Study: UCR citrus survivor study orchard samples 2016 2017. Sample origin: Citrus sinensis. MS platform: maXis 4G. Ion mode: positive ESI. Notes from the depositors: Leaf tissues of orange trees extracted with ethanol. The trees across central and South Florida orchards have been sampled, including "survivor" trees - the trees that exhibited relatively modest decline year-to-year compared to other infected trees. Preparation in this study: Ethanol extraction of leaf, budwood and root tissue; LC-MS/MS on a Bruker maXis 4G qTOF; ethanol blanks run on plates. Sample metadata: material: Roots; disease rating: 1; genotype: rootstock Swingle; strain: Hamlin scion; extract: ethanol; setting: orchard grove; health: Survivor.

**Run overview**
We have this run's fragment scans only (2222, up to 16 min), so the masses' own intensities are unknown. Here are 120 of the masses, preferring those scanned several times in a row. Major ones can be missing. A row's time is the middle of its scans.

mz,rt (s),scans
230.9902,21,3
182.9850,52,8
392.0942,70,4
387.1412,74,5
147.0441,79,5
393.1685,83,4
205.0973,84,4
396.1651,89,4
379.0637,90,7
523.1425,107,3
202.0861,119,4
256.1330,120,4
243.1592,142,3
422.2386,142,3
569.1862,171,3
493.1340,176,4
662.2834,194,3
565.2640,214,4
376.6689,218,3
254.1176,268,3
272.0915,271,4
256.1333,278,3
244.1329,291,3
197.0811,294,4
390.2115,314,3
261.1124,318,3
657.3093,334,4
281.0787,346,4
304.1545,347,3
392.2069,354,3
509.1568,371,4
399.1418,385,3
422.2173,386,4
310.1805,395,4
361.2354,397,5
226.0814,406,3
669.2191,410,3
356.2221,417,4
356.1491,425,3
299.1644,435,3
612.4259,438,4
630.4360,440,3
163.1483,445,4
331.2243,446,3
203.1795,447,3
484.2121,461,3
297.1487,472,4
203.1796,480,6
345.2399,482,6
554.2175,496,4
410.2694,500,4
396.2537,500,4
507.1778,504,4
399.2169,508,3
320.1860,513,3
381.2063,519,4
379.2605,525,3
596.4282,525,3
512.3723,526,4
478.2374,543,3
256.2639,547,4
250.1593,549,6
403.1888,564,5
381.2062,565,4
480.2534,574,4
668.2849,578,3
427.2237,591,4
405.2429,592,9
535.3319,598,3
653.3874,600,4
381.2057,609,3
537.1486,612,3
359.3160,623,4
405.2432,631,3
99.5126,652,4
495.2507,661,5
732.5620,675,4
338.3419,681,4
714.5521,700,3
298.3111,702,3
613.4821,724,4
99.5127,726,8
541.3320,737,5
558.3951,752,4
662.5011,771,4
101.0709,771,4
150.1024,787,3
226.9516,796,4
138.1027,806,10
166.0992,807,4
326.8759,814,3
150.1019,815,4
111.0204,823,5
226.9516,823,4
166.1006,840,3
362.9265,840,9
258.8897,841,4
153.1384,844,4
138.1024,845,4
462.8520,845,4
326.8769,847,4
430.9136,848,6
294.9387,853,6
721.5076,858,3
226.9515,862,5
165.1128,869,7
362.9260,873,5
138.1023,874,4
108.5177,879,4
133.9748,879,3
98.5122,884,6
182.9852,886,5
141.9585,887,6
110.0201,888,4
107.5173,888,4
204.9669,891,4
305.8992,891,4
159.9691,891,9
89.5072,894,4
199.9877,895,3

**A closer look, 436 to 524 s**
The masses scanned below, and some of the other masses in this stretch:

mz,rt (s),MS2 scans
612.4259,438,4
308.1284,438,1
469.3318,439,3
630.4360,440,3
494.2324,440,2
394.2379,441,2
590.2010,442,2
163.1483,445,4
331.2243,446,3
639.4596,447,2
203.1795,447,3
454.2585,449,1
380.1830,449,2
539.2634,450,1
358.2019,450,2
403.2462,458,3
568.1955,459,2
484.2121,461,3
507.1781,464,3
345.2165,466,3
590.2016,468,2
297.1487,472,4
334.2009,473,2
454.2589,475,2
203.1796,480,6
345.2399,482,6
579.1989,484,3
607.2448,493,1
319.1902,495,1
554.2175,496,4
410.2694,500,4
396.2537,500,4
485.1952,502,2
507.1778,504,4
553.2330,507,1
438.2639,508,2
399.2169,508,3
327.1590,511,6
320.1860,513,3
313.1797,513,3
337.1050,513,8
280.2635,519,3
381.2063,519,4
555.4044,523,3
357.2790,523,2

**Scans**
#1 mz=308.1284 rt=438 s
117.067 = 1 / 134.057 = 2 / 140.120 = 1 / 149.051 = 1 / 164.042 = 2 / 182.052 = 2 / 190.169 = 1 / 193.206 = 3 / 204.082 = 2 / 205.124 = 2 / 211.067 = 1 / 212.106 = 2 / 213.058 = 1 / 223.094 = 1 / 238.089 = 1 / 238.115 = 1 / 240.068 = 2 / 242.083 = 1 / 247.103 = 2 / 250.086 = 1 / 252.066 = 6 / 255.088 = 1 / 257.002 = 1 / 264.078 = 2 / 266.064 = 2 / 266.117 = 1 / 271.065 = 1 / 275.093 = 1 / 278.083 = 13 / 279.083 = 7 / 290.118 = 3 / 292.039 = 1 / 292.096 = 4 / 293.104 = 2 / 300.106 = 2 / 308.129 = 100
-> The ion is C19H18NO3+. Confidence 0.97.
Fragment ions:
308.129 = C19H18NO3+ (precursor)
292.096 = C18H14NO3+ (CH4 lost)
290.118 = C19H16NO2+ (H2O lost)
278.083 = C17H12NO3+ (C2H6 lost)
266.117 = C17H16NO2+ (C2H2O lost)
252.066 = C15H10NO3+ (C4H8 lost)
250.086 = C16H12NO2+ (C3H6O lost)
242.083 = C14H12NO3+ (C5H6 lost)
212.106 = C14H14NO+ (C5H4O2 lost)
204.082 = C15H10N+
Chance of each structure for C19H17NO3 [M+H]+:
Noracronycine, Cn1c2ccccc2c(=O)c2c(O)cc3c(c21)C=CC(C)(C)O3 23%
Rutacridone, C=C(C)C1Cc2c(cc(O)c3c(=O)c4ccccc4n(C)c23)O1 15%
6-methoxy-3,3-dimethyl-12H-pyrano[2,3-c]acridin-7-one, COc1cc2c(c3[nH]c4ccccc4c(=O)c13)C=CC(C)(C)O2 7%
C=C(C)C1Cc2c(cc3c(c2O)c(=O)c2ccccc2n3C)O1 5%
other 50%

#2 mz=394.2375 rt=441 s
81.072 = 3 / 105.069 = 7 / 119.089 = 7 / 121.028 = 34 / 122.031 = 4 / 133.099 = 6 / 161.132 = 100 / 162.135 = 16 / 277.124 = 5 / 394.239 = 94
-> Ion formula probably C25H32NO3+. A better scan would help confirm this. Confidence 0.78.
Fragment ions:
394.239 = C25H32NO3+ (precursor)
277.124 = C19H17O2+
161.132 = C12H17+
121.028 = C7H5O2+
105.069 = C8H9+

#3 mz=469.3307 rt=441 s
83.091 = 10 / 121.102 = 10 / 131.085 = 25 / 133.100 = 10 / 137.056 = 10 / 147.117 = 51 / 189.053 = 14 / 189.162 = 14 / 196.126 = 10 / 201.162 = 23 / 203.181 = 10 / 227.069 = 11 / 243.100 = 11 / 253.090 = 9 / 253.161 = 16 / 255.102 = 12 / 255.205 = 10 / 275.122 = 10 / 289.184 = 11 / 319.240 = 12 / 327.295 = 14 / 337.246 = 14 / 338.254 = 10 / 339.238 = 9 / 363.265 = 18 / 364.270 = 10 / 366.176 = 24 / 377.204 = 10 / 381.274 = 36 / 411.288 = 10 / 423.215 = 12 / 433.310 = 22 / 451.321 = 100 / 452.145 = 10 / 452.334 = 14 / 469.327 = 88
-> The ion is C30H45O4+. Confidence 0.97.
Fragment ions:
469.327 = C30H45O4+ (precursor)
451.321 = C30H43O3+ (H2O lost)
433.310 = C30H41O2+ (2 H2O lost)
411.288 = C27H39O3+ (C3H6O lost)
363.265 = C26H35O+
319.240 = C24H31+
255.102 = C16H15O3+
253.161 = C18H21O+
243.100 = C15H15O3+
227.069 = C14H11O3+
203.181 = C15H23+
147.117 = C11H15+
131.085 = C10H11+
121.102 = C9H13+

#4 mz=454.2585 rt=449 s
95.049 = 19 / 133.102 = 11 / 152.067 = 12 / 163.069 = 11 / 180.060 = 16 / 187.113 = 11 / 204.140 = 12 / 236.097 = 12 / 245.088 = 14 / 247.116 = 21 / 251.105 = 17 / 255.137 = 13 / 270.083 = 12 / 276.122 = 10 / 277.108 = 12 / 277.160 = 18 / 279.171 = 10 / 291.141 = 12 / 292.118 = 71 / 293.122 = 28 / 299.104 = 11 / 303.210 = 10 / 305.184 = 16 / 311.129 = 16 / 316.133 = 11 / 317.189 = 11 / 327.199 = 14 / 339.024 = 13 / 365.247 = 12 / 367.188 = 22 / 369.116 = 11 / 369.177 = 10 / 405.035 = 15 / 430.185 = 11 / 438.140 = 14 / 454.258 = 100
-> By mass alone: 133.102 C10H13+.

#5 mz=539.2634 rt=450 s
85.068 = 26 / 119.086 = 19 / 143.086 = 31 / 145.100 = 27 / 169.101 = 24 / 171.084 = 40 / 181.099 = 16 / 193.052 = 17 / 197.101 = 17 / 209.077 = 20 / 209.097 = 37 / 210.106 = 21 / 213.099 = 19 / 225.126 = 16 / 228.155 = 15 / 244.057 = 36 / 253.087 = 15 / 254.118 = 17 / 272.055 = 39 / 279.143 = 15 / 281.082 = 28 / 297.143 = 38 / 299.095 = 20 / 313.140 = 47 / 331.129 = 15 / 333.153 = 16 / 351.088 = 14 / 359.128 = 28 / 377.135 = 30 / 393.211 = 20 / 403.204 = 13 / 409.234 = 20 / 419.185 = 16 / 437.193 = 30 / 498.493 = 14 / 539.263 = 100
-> By mass alone: 169.101 C13H13+, 143.086 C11H11+, 119.086 C9H11+.

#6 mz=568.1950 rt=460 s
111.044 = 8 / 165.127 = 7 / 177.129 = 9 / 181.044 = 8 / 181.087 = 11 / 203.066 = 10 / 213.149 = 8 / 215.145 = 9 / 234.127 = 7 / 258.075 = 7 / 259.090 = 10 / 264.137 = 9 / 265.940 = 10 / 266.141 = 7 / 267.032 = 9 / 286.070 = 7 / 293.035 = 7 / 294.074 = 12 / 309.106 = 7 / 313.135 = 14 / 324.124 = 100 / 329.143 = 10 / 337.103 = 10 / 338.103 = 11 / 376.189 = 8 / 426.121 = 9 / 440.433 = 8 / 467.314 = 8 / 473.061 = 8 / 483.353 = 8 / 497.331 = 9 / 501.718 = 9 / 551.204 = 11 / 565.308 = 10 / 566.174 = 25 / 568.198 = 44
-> Tentatively Cn1c2c(OC3c4c(ccc5ccc(=O)oc45)OC(C)(C)C3O)cccc2c(=O)c2c(O)cc3c(c21)C=CC(C)(C)O3 (C33H29NO8, [M+H]+). Confidence 0.58. Likely class: Quinolines and derivatives. A better scan would help confirm this.
Fragment ions:
568.198 = C33H30NO8+ (precursor)
426.121 = C22H20NO8+
338.103 = C19H16NO5+
324.124 = C19H18NO4+
294.074 = C17H12NO4+
286.070 = C15H12NO5+
266.141 = C14H20NO4+
264.137 = C18H18NO+
258.075 = C14H12NO4+
234.127 = C17H16N+
181.087 = C10H13O3+
177.129 = C12H17O+
165.127 = C11H17O+
111.044 = C6H7O2+
Chance of each structure for C33H29NO8 [M+H]+:
Cn1c2c(OC3c4c(ccc5ccc(=O)oc45)OC(C)(C)C3O)cccc2c(=O)c2c(O)cc3c(c21)C=CC(C)(C)O3 58%
other 42%

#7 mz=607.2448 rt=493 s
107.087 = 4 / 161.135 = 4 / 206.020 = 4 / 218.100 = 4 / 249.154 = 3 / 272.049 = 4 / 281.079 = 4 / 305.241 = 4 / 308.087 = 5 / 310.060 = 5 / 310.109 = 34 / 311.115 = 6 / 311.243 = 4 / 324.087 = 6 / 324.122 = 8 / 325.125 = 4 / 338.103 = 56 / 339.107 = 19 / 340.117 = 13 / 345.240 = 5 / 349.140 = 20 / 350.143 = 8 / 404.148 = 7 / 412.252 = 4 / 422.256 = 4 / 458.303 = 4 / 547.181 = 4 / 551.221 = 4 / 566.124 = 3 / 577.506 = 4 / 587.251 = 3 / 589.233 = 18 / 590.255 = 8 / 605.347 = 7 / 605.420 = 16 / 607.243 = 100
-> Ion formula probably C36H35N2O7+. Confidence 0.81.
Fragment ions:
607.243 = C36H35N2O7+ (precursor)
589.233 = C36H33N2O6+ (H2O lost)
551.221 = C33H31N2O6+ (C3H4O lost)
404.148 = C24H22NO5+
349.140 = C17H21N2O6+
340.117 = C19H18NO5+
338.103 = C19H16NO5+
324.122 = C19H18NO4+
324.087 = C18H14NO5+
310.109 = C18H16NO4+
107.087 = C8H11+
Chance of each structure for C36H34N2O7 [M+H]+:
Cancentrine, COc1ccc2c(c1O)Oc1c(OC)ccc3c1C1=C2C(=O)C2(CC4C5Cc6ccc(OC)c7c6C4(CCN5C)C2O7)N1CC3 20%
COc1ccc2c3c1Oc1c(ccc(CO)c1O)C1=C3N(CC2)C2(CC3C4Cc5ccc(OC)c6c5C3(CCN4C)C2O6)C1=O 3%
other 77%

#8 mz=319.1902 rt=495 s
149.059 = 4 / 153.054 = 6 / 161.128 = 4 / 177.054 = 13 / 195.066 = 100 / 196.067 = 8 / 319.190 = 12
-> Likely formula C19H26O4 ([M+H]+, ion C19H27O4+). A better scan would help confirm this. Confidence 0.74.
Fragment ions:
319.190 = C19H27O4+ (precursor)
195.066 = C10H11O4+
177.054 = C10H9O3+
153.054 = C8H9O3+

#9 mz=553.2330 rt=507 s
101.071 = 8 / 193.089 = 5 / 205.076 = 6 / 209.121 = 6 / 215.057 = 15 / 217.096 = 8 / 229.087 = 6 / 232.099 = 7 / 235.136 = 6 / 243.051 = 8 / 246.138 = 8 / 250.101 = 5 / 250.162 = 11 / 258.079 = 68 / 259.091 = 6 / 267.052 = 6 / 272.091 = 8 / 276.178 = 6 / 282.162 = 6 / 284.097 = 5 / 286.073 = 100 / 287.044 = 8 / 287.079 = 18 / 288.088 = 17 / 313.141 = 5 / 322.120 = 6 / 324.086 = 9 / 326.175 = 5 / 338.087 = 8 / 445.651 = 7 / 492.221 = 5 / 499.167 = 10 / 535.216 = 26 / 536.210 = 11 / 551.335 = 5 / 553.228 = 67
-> Candidate ion formulas, none certain: C25H37N4O8S+ 0.17. Mass differences fit NH3 to 536.210. By mass alone: 101.071 C4H9N2O+.

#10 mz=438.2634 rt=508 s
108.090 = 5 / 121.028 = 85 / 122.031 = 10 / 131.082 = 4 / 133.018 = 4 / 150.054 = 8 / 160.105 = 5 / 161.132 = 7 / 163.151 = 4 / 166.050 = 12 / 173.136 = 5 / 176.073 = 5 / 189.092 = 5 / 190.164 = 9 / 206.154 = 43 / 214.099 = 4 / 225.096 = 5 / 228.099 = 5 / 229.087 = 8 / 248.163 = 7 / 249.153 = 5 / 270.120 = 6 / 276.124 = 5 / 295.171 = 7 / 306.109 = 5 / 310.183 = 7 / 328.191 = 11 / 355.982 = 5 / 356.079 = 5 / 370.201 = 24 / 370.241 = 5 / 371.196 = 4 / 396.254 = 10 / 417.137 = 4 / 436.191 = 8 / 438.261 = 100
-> Ion formula probably C27H36NO4+. Confidence 0.70.
Fragment ions:
438.261 = C27H36NO4+ (precursor)
396.254 = C25H34NO3+ (C2H2O lost)
370.241 = C23H32NO3+ (C4H4O lost)
370.201 = C22H28NO4+ (C5H8 lost)
328.191 = C20H26NO3+
310.183 = C20H24NO2+
295.171 = C20H23O2+
276.124 = C15H18NO4+
248.163 = C15H22NO2+
229.087 = C14H13O3+
206.154 = C13H20NO+
189.092 = C12H13O2+
166.050 = C8H8NO3+
161.132 = C12H17+
150.054 = C8H8NO2+
121.028 = C7H5O2+

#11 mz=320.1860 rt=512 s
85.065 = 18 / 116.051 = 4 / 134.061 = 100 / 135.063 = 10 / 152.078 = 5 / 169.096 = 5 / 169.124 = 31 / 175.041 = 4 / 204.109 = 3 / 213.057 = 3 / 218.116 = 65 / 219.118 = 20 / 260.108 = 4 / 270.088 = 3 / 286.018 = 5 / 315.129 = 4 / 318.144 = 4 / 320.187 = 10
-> Ion formula probably C18H26NO4+. Confidence 0.68.
Fragment ions:
320.187 = C18H26NO4+ (precursor)
218.116 = C13H16NO2+
169.124 = C10H17O2+
134.061 = C8H8NO+
85.065 = C5H9O+

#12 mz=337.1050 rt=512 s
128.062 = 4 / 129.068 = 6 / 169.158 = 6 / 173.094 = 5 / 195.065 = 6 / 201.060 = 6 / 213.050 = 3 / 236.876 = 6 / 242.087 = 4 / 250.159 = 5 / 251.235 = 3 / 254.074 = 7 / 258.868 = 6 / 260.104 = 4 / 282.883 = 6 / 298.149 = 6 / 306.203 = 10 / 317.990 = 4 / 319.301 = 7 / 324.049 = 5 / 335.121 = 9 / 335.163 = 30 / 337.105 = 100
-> Ion formula probably C18H18NaO5+. A better scan would help confirm this.

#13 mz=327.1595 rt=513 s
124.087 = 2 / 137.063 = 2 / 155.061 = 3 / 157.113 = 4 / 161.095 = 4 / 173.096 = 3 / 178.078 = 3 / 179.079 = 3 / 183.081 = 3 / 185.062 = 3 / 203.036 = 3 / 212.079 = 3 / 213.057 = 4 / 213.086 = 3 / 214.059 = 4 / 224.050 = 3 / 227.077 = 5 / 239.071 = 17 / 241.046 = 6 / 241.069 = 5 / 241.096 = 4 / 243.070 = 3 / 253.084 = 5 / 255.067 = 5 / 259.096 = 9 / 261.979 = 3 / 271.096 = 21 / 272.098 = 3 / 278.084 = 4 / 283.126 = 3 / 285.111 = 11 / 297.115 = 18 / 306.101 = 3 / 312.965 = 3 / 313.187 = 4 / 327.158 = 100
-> Ion formula probably C20H23O4+.

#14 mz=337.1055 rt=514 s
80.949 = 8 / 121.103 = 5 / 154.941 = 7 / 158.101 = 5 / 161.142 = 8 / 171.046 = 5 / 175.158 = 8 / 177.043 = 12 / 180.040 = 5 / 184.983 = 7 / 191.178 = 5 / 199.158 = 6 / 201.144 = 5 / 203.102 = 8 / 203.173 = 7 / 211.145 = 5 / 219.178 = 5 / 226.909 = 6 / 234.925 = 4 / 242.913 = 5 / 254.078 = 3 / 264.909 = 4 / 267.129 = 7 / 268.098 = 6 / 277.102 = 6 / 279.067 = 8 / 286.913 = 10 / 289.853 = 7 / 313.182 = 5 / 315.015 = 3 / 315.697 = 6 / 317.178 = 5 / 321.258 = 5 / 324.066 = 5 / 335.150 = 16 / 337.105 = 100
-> Ion formula probably C18H18NaO5+. A better scan would help confirm this.

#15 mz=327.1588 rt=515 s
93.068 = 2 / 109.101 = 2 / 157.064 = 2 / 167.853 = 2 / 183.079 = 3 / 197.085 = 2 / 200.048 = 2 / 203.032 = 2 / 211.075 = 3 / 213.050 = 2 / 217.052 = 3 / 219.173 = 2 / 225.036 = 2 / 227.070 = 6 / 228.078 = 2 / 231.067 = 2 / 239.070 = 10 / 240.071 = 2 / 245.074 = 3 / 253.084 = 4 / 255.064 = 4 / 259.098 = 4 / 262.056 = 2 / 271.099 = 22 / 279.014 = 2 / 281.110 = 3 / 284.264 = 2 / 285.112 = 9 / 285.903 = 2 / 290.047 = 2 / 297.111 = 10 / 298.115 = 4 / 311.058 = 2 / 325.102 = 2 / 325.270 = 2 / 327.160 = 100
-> The ion is C20H23O4+. Confidence 0.97.
Fragment ions:
327.160 = C20H23O4+ (precursor)
297.111 = C18H17O4+ (C2H6 lost)
285.112 = C17H17O4+ (C3H6 lost)
259.098 = C15H15O4+ (C5H8 lost)
255.064 = C15H11O4+ (C5H12 lost)
253.084 = C16H13O3+ (C4H10O lost)
239.070 = C15H11O3+ (C5H12O lost)
231.067 = C13H11O4+ (C7H12 lost)
227.070 = C14H11O3+
211.075 = C14H11O2+
157.064 = C11H9O+
109.101 = C8H13+
Chance of each structure for C20H22O4 [M+H]+:
Dentatin, C=CC(C)(C)c1c2c(c(OC)c3ccc(=O)oc13)C=CC(C)(C)O2 23%
C=CC(C)(C)c1c(OC)c2c(c3ccc(=O)oc13)OC(C)(C)C=C2 7%
COc1cc(C=Cc2cc(O)c(CC=C(C)C)c(O)c2)ccc1O 7%
other 63%

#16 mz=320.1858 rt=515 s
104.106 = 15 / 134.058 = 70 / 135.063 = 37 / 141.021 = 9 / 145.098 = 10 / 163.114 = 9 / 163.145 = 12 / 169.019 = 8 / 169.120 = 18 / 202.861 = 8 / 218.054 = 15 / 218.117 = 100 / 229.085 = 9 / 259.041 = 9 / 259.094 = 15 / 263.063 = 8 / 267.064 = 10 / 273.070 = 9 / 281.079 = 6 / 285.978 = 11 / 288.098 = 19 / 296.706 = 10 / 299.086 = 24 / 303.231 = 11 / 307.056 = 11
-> Ion formula probably C18H26NO4+. Confidence 0.57.
Fragment ions:
218.117 = C13H16NO2+
104.106 = C5H14NO+

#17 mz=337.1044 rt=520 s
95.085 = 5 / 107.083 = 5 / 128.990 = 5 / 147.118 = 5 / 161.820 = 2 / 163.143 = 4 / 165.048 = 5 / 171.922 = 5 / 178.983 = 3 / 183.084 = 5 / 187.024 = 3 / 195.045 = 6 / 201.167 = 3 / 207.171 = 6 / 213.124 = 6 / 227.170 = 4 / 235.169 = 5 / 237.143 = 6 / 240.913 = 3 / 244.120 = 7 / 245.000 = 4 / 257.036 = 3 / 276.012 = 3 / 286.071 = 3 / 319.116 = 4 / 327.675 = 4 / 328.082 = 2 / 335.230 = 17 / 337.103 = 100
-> Ion formula probably C18H18NaO5+.

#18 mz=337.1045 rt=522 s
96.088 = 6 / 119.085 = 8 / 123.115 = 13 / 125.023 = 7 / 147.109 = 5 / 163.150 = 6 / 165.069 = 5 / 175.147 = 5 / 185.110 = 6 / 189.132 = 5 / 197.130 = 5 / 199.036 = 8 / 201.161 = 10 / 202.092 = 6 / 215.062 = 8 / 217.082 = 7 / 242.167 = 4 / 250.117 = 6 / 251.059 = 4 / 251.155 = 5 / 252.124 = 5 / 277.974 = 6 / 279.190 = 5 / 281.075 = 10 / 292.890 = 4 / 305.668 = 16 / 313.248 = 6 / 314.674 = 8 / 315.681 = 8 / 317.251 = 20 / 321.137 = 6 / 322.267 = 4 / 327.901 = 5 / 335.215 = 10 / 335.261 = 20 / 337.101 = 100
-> Unassigned.

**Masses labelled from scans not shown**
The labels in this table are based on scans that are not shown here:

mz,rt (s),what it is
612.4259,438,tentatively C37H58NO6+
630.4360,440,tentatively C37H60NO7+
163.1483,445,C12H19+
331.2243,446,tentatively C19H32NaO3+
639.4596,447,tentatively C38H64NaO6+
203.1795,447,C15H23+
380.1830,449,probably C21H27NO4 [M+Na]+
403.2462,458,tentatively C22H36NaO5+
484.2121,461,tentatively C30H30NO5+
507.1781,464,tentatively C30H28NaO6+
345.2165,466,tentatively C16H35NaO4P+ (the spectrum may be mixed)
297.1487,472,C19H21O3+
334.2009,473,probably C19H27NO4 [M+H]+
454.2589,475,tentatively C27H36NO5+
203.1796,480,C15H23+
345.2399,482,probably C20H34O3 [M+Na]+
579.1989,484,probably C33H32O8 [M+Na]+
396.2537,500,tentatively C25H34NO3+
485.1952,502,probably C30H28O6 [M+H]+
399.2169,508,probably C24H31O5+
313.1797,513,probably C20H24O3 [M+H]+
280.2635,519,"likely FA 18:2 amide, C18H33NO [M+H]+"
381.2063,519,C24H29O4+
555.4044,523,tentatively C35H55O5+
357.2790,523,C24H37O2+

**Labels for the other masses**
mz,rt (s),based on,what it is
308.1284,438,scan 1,C19H18NO3+
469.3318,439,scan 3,C30H45O4+
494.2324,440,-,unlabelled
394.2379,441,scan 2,tentatively C25H32NO3+
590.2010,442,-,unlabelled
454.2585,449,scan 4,unlabelled
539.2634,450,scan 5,unlabelled
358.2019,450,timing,probably [M+H]+ of the molecule that gives 380.1830 (C21H27NO4)
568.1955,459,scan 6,"tentatively Cn1c2c(OC3c4c(ccc5ccc(=O)oc45)OC(C)(C)C3O)cccc2c(=O)c2c(O)cc3c(c21)C=CC(C)(C)O3, C33H29NO8 [M+H]+"
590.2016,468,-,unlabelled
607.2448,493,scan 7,tentatively C36H35N2O7+
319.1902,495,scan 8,probably C19H26O4 [M+H]+
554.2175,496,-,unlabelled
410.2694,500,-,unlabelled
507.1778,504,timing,probably [M+Na]+ of the molecule that gives 485.1952 (C30H28O6)
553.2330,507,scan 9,unlabelled
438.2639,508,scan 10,tentatively C27H36NO4+
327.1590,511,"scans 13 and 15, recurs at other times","tentatively C20H23O4+ (perhaps background, or a peak's tail)"
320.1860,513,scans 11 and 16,tentatively C18H26NO4+
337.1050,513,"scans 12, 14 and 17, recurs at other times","tentatively C18H18NaO5+ (perhaps background, or a peak's tail)"

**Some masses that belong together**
- At 449 s, 2 masses probably come from one molecule, C21H27NO4: 380.1830 [M+Na]+ and 358.2019 [M+H]+.
- At 502 s, 2 masses probably come from one molecule, C30H28O6: 485.1952 [M+H]+ and 507.1778 [M+Na]+.